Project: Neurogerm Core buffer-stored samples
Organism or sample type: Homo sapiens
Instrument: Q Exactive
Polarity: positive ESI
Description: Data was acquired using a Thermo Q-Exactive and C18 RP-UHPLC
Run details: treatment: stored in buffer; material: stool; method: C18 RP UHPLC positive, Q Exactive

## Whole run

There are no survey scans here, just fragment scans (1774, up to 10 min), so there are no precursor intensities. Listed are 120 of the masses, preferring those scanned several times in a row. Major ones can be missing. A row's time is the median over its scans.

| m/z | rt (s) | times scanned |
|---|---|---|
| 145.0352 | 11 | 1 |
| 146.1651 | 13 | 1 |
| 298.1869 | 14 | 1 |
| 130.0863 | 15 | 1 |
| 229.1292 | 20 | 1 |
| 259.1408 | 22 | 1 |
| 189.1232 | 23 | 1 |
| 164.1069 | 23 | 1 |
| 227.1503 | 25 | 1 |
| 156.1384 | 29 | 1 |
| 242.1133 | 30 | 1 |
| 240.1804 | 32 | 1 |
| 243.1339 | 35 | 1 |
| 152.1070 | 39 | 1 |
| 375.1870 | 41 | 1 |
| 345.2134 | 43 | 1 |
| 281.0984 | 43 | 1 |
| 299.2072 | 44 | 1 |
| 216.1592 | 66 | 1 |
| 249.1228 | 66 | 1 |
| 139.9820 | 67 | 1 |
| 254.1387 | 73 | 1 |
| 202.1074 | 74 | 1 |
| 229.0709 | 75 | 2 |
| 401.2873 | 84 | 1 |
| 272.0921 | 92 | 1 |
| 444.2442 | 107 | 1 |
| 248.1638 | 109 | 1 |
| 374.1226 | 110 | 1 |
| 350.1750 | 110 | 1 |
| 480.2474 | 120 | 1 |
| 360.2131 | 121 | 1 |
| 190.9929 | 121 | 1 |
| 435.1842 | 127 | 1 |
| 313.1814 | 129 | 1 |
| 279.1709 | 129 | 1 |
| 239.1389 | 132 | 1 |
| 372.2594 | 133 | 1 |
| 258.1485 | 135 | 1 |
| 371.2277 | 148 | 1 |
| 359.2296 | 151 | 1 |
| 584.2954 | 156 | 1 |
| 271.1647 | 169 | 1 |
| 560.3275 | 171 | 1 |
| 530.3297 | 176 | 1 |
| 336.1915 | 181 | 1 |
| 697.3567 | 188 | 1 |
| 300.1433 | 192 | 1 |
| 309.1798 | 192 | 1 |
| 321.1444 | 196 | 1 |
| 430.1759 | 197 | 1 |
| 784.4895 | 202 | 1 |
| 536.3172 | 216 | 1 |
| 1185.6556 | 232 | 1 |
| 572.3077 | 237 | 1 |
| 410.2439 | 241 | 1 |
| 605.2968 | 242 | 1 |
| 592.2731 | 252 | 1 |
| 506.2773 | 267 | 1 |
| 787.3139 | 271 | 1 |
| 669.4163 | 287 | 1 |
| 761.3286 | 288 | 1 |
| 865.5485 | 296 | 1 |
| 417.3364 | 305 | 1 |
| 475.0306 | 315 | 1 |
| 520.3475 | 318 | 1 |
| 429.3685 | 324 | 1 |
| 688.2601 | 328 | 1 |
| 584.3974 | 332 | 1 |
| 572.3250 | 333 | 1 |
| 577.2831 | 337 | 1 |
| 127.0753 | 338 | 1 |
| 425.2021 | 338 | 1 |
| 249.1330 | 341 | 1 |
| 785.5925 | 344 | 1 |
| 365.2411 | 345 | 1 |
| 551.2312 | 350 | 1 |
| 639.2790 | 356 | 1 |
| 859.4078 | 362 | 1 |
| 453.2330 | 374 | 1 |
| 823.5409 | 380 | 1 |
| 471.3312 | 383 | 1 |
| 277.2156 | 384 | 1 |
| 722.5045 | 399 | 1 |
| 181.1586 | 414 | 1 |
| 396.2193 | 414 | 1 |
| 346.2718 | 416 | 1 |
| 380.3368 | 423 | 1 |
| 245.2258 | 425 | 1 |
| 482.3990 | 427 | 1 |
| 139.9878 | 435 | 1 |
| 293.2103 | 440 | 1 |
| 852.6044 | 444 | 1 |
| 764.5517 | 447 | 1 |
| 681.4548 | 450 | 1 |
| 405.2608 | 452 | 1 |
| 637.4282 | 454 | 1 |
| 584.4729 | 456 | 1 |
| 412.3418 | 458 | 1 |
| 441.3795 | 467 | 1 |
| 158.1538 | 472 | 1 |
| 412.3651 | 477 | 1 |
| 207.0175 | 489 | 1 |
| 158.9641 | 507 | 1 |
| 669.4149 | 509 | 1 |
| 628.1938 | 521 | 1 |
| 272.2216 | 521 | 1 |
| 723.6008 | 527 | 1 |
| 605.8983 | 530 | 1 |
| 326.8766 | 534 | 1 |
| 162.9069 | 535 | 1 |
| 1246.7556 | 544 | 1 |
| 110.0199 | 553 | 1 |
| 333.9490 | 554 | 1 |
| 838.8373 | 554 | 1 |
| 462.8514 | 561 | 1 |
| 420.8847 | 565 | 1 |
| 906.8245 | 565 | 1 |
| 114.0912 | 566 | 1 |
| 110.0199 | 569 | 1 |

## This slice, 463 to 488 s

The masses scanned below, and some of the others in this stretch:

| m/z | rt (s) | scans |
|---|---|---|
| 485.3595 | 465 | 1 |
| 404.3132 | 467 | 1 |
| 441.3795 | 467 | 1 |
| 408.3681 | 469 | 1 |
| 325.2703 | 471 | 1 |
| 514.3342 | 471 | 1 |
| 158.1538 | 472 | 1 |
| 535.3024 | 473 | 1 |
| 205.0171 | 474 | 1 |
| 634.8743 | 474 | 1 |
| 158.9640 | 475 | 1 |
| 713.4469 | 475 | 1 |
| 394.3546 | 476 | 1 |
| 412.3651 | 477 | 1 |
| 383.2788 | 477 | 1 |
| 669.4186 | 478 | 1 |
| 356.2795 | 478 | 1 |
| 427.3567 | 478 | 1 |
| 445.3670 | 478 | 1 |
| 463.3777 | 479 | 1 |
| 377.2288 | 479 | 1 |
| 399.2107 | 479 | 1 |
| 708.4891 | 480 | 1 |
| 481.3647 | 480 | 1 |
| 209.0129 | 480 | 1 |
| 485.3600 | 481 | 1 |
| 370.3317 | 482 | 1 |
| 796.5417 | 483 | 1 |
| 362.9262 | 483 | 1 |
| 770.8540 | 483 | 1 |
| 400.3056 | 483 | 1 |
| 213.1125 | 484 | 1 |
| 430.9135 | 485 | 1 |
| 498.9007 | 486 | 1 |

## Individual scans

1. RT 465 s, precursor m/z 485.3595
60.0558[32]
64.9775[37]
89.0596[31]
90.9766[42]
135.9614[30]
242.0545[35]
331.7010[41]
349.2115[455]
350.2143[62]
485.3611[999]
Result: Best ion formula, uncertain: C26H49N2O6+. Another ion of the same compound would help confirm this.

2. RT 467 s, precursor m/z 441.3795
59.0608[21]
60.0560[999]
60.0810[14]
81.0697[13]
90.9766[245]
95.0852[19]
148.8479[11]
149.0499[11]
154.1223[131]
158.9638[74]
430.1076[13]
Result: Ranked ion formulas (unconfirmed): C24H49N4O3+, score 0.41.

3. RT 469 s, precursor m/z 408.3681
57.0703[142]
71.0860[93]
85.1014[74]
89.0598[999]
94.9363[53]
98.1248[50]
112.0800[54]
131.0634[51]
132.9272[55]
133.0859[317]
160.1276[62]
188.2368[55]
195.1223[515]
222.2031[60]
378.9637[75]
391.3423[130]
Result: Tentatively 2-[2-[2-(2-tetradecoxyethoxy)ethoxy]ethoxy]ethanol, CCCCCCCCCCCCCCOCCOCCOCCOCCO or a related isomer (C22H46O5, [M+NH4]+). Class: Organooxygen compounds.
Peak assignments:
m/z 391.3423 C22H47O5+ loss of NH3
m/z 195.1223 C8H19O5+
m/z 85.1014 C6H13+
m/z 71.0860 C5H11+
m/z 57.0703 C4H9+

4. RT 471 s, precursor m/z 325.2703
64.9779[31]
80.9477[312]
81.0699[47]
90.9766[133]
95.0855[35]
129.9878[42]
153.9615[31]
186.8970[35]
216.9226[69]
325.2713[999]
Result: Best ion formula, uncertain: C18H38NaO3+. Another ion of the same compound would help confirm this.

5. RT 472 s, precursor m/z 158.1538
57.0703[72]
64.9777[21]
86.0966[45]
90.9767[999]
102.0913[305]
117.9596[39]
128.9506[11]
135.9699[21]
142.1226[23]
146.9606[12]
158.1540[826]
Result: C9H20NO+; most likely C9H19NO as [M+H]+. No structure assigned.

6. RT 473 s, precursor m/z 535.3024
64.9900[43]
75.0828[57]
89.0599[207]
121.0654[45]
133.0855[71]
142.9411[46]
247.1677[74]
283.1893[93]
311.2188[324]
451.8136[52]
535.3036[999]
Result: Best ion formula, uncertain: C31H44NaO6+. Another ion of the same compound would help confirm this.
Peak assignments:
m/z 535.3036 precursor
m/z 311.2188 C16H32NaO4+
m/z 247.1677 C14H24NaO2+
m/z 121.0654 C8H9O+

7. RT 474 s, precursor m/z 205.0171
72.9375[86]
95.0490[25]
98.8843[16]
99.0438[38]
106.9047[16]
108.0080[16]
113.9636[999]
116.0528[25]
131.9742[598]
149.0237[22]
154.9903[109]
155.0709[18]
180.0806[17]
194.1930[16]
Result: Reads as inorganic or metal-containing ion.

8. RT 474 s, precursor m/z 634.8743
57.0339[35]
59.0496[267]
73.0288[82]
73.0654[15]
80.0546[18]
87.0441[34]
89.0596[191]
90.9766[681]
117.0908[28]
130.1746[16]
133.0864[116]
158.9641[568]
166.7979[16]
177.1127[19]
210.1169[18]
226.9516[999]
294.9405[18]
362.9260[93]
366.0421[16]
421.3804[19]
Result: Reads as salt cluster ion.

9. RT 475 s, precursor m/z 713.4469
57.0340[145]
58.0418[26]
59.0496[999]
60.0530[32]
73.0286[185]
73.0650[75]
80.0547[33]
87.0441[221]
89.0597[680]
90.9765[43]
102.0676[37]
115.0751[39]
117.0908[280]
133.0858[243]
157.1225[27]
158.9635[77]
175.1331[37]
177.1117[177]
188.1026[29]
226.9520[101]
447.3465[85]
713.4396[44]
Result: Best ion formula, uncertain: C36H66NaO12+. Another ion of the same compound would help confirm this.
Peak assignments:
m/z 713.4396 precursor
m/z 177.1117 C8H17O4+
m/z 133.0858 C6H13O3+
m/z 117.0908 C6H13O2+
m/z 89.0597 C4H9O2+
m/z 87.0441 C4H7O2+
m/z 73.0650 C4H9O+
m/z 73.0286 C3H5O2+
m/z 59.0496 C3H7O+
m/z 57.0340 C3H5O+

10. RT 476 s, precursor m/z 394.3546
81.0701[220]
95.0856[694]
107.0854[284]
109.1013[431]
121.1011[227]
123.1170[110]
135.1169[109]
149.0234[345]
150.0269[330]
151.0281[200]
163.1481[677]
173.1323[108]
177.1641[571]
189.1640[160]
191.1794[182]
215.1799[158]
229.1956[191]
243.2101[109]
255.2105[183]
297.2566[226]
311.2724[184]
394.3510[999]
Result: Best ion formula, uncertain: C29H45+. The selected precursor is its M+1 isotope peak.

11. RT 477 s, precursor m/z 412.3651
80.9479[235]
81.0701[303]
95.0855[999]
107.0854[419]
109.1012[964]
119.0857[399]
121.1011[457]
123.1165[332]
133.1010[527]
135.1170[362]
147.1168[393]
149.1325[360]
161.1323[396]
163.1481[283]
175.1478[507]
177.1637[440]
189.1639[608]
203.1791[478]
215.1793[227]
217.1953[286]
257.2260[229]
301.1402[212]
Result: Composition C29H47O+; not identified further. The selected precursor is its M+1 isotope peak.

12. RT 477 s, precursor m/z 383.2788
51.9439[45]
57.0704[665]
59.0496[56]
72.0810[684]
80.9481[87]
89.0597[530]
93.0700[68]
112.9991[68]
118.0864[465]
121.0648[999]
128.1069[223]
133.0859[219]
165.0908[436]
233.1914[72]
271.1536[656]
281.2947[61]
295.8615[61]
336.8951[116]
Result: Likely Triton X-45(n=4), CC(C)(C)CC(C)(C)c1ccc(OCCOCCOCCOCCO)cc1 (C22H38O5, [M+H]+).
Possible structures for C22H38O5 [M+H]+ (probability):
0.73 Triton X-45(n=4), CC(C)(C)CC(C)(C)c1ccc(OCCOCCOCCOCCO)cc1
0.27 none of these
Peak assignments:
m/z 271.1536 C14H23O5+
m/z 165.0908 C10H13O2+
m/z 121.0648 C8H9O+
m/z 93.0700 C7H9+
m/z 59.0496 C3H7O+
m/z 57.0704 C4H9+

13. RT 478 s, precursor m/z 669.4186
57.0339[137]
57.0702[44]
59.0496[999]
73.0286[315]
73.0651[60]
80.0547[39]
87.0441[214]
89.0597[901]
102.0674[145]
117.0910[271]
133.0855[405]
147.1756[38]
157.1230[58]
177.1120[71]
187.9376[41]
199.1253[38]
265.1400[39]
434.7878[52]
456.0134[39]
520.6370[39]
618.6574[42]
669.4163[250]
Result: Ranked ion formulas (unconfirmed): C36H61O11+, score 0.20. Fragments with one fitting formula: 157.1230 C9H17O2+, 117.0910 C6H13O2+, 89.0597 C4H9O2+, 87.0441 C4H7O2+, 73.0651 C4H9O+, 73.0286 C3H5O2+, 59.0496 C3H7O+, 57.0339 C3H5O+. Possible markers: 89.0597 (polyethylene glycol unit).

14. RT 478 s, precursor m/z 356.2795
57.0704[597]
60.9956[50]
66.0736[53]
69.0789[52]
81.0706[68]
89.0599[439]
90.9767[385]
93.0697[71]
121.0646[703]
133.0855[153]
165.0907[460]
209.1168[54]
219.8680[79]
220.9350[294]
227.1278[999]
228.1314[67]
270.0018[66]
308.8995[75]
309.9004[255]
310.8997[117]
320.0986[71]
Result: Tentatively CC(C)(C)CC(C)(C)c1ccc(OCCOCCOCCO)cc1 or a related isomer (C20H34O4, [M+NH4]+).
Possible structures for C20H34O4 [M+NH4]+ (probability):
0.41 CC(C)(C)CC(C)(C)c1ccc(OCCOCCOCCO)cc1
0.59 none of these
Peak assignments:
m/z 227.1278 C12H19O4+
m/z 165.0907 C10H13O2+
m/z 121.0646 C8H9O+
m/z 93.0697 C7H9+
m/z 81.0706 C6H9+
m/z 57.0704 C4H9+

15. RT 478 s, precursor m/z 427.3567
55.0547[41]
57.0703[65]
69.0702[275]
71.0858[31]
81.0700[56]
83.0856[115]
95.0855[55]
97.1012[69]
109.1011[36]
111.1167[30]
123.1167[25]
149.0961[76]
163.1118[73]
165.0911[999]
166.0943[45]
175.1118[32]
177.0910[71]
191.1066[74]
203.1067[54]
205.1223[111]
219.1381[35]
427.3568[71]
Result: C29H47O2+; most likely C29H46O2 as [M+H]+. No structure assigned. Class: Prenol lipids.
Possible structures for C29H46O2 [M+H]+ (probability):
0.49 CC(C)=CCCC(C)=CCCC(C)CCCC1(C)CCc2c(C)c(O)c(C)c(C)c2O1
0.51 none of these
Peak assignments:
m/z 427.3568 precursor
m/z 205.1223 C13H17O2+
m/z 203.1067 C13H15O2+
m/z 191.1066 C12H15O2+
m/z 177.0910 C11H13O2+
m/z 165.0911 C10H13O2+
m/z 163.1118 C11H15O+
m/z 149.0961 C10H13O+
m/z 97.1012 C7H13+
m/z 95.0855 C7H11+
m/z 83.0856 C6H11+
m/z 81.0700 C6H9+
m/z 69.0702 C5H9+
m/z 57.0703 C4H9+
m/z 55.0547 C4H7+

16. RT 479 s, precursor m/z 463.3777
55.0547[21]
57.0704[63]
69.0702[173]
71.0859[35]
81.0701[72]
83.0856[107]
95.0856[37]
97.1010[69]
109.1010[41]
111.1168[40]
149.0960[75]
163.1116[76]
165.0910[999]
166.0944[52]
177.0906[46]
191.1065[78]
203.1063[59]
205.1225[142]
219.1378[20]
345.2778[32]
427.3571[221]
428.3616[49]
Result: Tentatively Cc1c(C)c2c(c(C)c1O)CCC(C)(CCCC(C)CCCC(C)(O)CCCC(C)(C)O)O2 or a related isomer (C29H50O4, [M+H]+). Class: Prenol lipids.
Possible structures for C29H50O4 [M+H]+ (probability):
0.15 Cc1c(C)c2c(c(C)c1O)CCC(C)(CCCC(C)CCCC(C)(O)CCCC(C)(C)O)O2
0.05 Cc1c(C)c2c(c(C)c1O)CCC(C)(CCCC(C)CC(O)CC(C)CCCC(C)(C)O)O2
0.80 none of these
Peak assignments:
m/z 427.3571 C29H47O2+ loss of 2 H2O
m/z 205.1225 C13H17O2+
m/z 203.1063 C13H15O2+
m/z 191.1065 C12H15O2+
m/z 177.0906 C11H13O2+
m/z 165.0910 C10H13O2+
m/z 163.1116 C11H15O+
m/z 149.0960 C10H13O+
m/z 109.1010 C8H13+
m/z 97.1010 C7H13+
m/z 83.0856 C6H11+
m/z 81.0701 C6H9+
m/z 69.0702 C5H9+
m/z 57.0704 C4H9+

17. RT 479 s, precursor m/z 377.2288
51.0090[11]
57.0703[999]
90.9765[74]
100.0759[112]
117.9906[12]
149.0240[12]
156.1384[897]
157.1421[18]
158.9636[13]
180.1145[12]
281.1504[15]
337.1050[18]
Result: Ranked ion formulas (unconfirmed): C17H33N2O7+, score 0.20. Fragments with one fitting formula: 156.1384 C9H18NO+, 100.0759 C5H10NO+, 57.0703 C4H9+.

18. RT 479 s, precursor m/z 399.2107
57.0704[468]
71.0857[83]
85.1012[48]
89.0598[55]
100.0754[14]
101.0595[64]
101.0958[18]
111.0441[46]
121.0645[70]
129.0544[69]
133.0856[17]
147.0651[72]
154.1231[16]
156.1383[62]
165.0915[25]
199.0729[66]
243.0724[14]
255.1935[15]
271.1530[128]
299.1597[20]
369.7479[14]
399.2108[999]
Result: Fragments with one fitting formula: 165.0915 C10H13O2+, 156.1383 C9H18NO+, 129.0544 C6H9O3+, 111.0441 C6H7O2+, 101.0595 C5H9O2+, 89.0598 C4H9O2+, 85.1012 C6H13+, 71.0857 C5H11+, 57.0704 C4H9+.

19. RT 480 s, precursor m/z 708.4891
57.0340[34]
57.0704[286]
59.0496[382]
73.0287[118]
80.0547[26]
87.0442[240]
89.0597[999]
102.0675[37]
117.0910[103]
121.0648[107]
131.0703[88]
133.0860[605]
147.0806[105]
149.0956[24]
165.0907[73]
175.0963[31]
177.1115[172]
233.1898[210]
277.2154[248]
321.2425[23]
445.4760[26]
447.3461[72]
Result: Likely Octoxynol-11, CC(C)(C)CC(C)(C)c1ccc(OCCOCCOCCOCCOCCOCCOCCOCCOCCOCCOCCO)cc1 (C36H66O12, [M+NH4]+).
Possible structures for C36H66O12 [M+NH4]+ (probability):
0.73 Octoxynol-11, CC(C)(C)CC(C)(C)c1ccc(OCCOCCOCCOCCOCCOCCOCCOCCOCCOCCOCCO)cc1
0.03 CCCCCCCCc1ccc(OCCOCCOCCOCCOCCOCCOCCOCCOCCOCCOCCO)cc1
0.24 none of these
Peak assignments:
m/z 277.2154 C18H29O2+
m/z 233.1898 C16H25O+
m/z 177.1115 C8H17O4+
m/z 165.0907 C10H13O2+
m/z 147.0806 C10H11O+
m/z 133.0860 C6H13O3+
m/z 131.0703 C6H11O3+
m/z 121.0648 C8H9O+
m/z 117.0910 C6H13O2+
m/z 89.0597 C4H9O2+
m/z 87.0442 C4H7O2+
m/z 73.0287 C3H5O2+
m/z 59.0496 C3H7O+
m/z 57.0704 C4H9+

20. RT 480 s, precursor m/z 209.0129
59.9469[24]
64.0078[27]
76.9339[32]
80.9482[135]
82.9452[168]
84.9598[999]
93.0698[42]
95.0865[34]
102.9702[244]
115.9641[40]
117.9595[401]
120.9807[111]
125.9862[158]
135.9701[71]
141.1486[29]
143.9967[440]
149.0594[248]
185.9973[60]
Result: Reads as inorganic or metal-containing ion.

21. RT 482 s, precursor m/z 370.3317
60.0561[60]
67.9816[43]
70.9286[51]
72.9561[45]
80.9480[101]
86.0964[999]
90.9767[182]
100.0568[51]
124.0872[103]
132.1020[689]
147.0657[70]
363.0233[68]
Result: C22H44NO3+; most likely C22H43NO3 as [M+H]+. No structure assigned.
Possible structures for C22H43NO3 [M+H]+ (probability):
0.20 Leu-C16:0, CCCCCCCCCCCCCCCC(=O)NC(CC(C)C)C(=O)O
0.80 none of these
Peak assignments:
m/z 132.1020 C6H14NO2+
m/z 86.0964 C5H12N+

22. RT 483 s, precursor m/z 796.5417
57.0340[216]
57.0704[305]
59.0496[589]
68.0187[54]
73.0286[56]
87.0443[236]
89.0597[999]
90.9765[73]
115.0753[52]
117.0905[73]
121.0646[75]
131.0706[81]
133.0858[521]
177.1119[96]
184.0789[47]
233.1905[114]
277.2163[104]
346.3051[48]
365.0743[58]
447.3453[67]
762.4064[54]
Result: [M+NH4]+ of C40H74O14; best candidate, uncertain: Triton X-100.13, CC(C)(C)CC(C)(C)c1ccc(OCCOCCOCCOCCOCCOCCOCCOCCOCCOCCOCCOCCOCCO)cc1.
Possible structures for C40H74O14 [M+NH4]+ (probability):
0.52 Triton X-100.13, CC(C)(C)CC(C)(C)c1ccc(OCCOCCOCCOCCOCCOCCOCCOCCOCCOCCOCCOCCOCCO)cc1
0.16 CCCCCCCCc1ccc(OCCOCCOCCOCCOCCOCCOCCOCCOCCOCCOCCOCCOCCO)cc1
0.32 none of these
Peak assignments:
m/z 277.2163 C18H29O2+
m/z 233.1905 C16H25O+
m/z 177.1119 C8H17O4+
m/z 133.0858 C6H13O3+
m/z 131.0706 C6H11O3+
m/z 121.0646 C8H9O+
m/z 117.0905 C6H13O2+
m/z 115.0753 C6H11O2+
m/z 89.0597 C4H9O2+
m/z 87.0443 C4H7O2+
m/z 73.0286 C3H5O2+
m/z 59.0496 C3H7O+
m/z 57.0704 C4H9+
m/z 57.0340 C3H5O+

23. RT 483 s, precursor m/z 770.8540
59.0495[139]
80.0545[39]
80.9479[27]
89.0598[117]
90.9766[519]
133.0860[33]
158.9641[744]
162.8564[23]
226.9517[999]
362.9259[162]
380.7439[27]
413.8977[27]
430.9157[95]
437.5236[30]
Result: Fragments with one fitting formula: 89.0598 C4H9O2+, 59.0495 C3H7O+.

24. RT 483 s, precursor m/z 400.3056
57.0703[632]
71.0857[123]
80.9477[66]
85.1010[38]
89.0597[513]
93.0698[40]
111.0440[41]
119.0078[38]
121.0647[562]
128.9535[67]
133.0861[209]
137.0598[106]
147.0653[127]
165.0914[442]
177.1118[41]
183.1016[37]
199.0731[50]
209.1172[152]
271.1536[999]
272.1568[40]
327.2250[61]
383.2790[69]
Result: Likely Triton X-45(n=4), CC(C)(C)CC(C)(C)c1ccc(OCCOCCOCCOCCO)cc1 (C22H38O5, [M+NH4]+).
Possible structures for C22H38O5 [M+NH4]+ (probability):
0.78 Triton X-45(n=4), CC(C)(C)CC(C)(C)c1ccc(OCCOCCOCCOCCO)cc1
0.22 none of these
Peak assignments:
m/z 383.2790 C22H39O5+ loss of NH3
m/z 271.1536 C14H23O5+
m/z 209.1172 C12H17O3+
m/z 165.0914 C10H13O2+
m/z 147.0653 C6H11O4+
m/z 137.0598 C8H9O2+
m/z 121.0647 C8H9O+
m/z 111.0440 C6H7O2+
m/z 93.0698 C7H9+
m/z 71.0857 C5H11+
m/z 57.0703 C4H9+

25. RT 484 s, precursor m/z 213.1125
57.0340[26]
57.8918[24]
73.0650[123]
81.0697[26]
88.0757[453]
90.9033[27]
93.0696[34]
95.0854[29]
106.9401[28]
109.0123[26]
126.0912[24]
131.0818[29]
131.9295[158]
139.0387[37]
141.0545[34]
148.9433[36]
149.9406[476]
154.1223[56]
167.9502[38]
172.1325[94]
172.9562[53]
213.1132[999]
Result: Fragments with one fitting formula: 141.0545 C7H9O3+, 95.0854 C7H11+, 93.0696 C7H9+, 88.0757 C4H10NO+, 81.0697 C6H9+, 73.0650 C4H9O+, 57.0340 C3H5O+.

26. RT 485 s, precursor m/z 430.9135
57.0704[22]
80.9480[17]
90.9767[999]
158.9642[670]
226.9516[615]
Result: Reads as salt cluster ion.

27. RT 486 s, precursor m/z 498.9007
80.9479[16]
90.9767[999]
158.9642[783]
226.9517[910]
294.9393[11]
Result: Reads as salt cluster ion.

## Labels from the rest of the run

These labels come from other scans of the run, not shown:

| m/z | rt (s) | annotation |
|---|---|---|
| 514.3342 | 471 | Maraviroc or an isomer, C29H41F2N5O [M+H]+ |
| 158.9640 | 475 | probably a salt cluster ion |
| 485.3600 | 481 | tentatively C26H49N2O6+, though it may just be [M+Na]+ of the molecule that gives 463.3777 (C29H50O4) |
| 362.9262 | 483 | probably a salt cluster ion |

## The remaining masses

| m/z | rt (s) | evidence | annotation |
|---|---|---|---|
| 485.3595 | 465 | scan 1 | tentatively C26H49N2O6+ |
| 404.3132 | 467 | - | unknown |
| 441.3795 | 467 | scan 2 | unknown |
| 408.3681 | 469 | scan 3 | tentatively 2-[2-[2-(2-tetradecoxyethoxy)ethoxy]ethoxy]ethanol or an isomer, C22H46O5 [M+NH4]+, usually a lab contaminant |
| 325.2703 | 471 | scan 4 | tentatively C18H38NaO3+ |
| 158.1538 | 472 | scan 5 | probably C9H19NO [M+H]+ |
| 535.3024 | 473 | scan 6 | tentatively C31H44NaO6+ |
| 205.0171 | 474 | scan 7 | probably an inorganic or metal-containing ion |
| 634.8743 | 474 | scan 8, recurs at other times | probably a salt cluster ion (perhaps background, or a peak's tail) |
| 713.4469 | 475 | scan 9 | tentatively C36H66NaO12+ |
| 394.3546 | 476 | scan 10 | perhaps an isotope peak of C29H45+ |
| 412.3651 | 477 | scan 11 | perhaps an isotope peak of C29H47O+ |
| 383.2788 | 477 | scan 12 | likely Triton X-45(n=4), C22H38O5 [M+H]+, usually a lab contaminant |
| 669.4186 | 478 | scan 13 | unknown |
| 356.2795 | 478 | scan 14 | tentatively CC(C)(C)CC(C)(C)c1ccc(OCCOCCOCCO)cc1 or an isomer, C20H34O4 [M+NH4]+, usually a lab contaminant |
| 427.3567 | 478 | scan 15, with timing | probably [M+H-2H2O]+ of the molecule that gives 463.3777 (C29H50O4) |
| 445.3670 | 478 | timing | probably [M+H-H2O]+ of the molecule that gives 463.3777 (C29H50O4) |
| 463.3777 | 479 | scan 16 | tentatively Cc1c(C)c2c(c(C)c1O)CCC(C)(CCCC(C)CCCC(C)(O)CCCC(C)(C)O)O2 or an isomer, C29H50O4 [M+H]+ |
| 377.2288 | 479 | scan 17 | unknown |
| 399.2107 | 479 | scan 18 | unknown |
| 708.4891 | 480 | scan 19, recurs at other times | likely Octoxynol-11, C36H66O12 [M+NH4]+, usually a lab contaminant (perhaps background, or a peak's tail) |
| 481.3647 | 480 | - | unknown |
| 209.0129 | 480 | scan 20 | probably an inorganic or metal-containing ion |
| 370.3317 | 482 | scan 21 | probably C22H43NO3 [M+H]+ |
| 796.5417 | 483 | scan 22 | tentatively Triton X-100.13, C40H74O14 [M+NH4]+, usually a lab contaminant |
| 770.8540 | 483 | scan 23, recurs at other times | unknown (perhaps background, or a peak's tail) |
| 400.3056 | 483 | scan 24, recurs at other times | likely Triton X-45(n=4), C22H38O5 [M+NH4]+, usually a lab contaminant (perhaps background, or a peak's tail) |
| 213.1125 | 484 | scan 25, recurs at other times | unknown (perhaps background, or a peak's tail) |
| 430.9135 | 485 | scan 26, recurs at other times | probably a salt cluster ion (perhaps background, or a peak's tail) |
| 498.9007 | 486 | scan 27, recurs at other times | probably a salt cluster ion (perhaps background, or a peak's tail) |

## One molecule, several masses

- At 479 s, 3 masses probably come from one molecule, tentatively Cc1c(C)c2c(c(C)c1O)CCC(C)(CCCC(C)CCCC(C)(O)CCCC(C)(C)O)O2 or an isomer (C29H50O4): 463.3777 [M+H]+, 445.3670 [M+H-H2O]+ and 427.3567 [M+H-2H2O]+.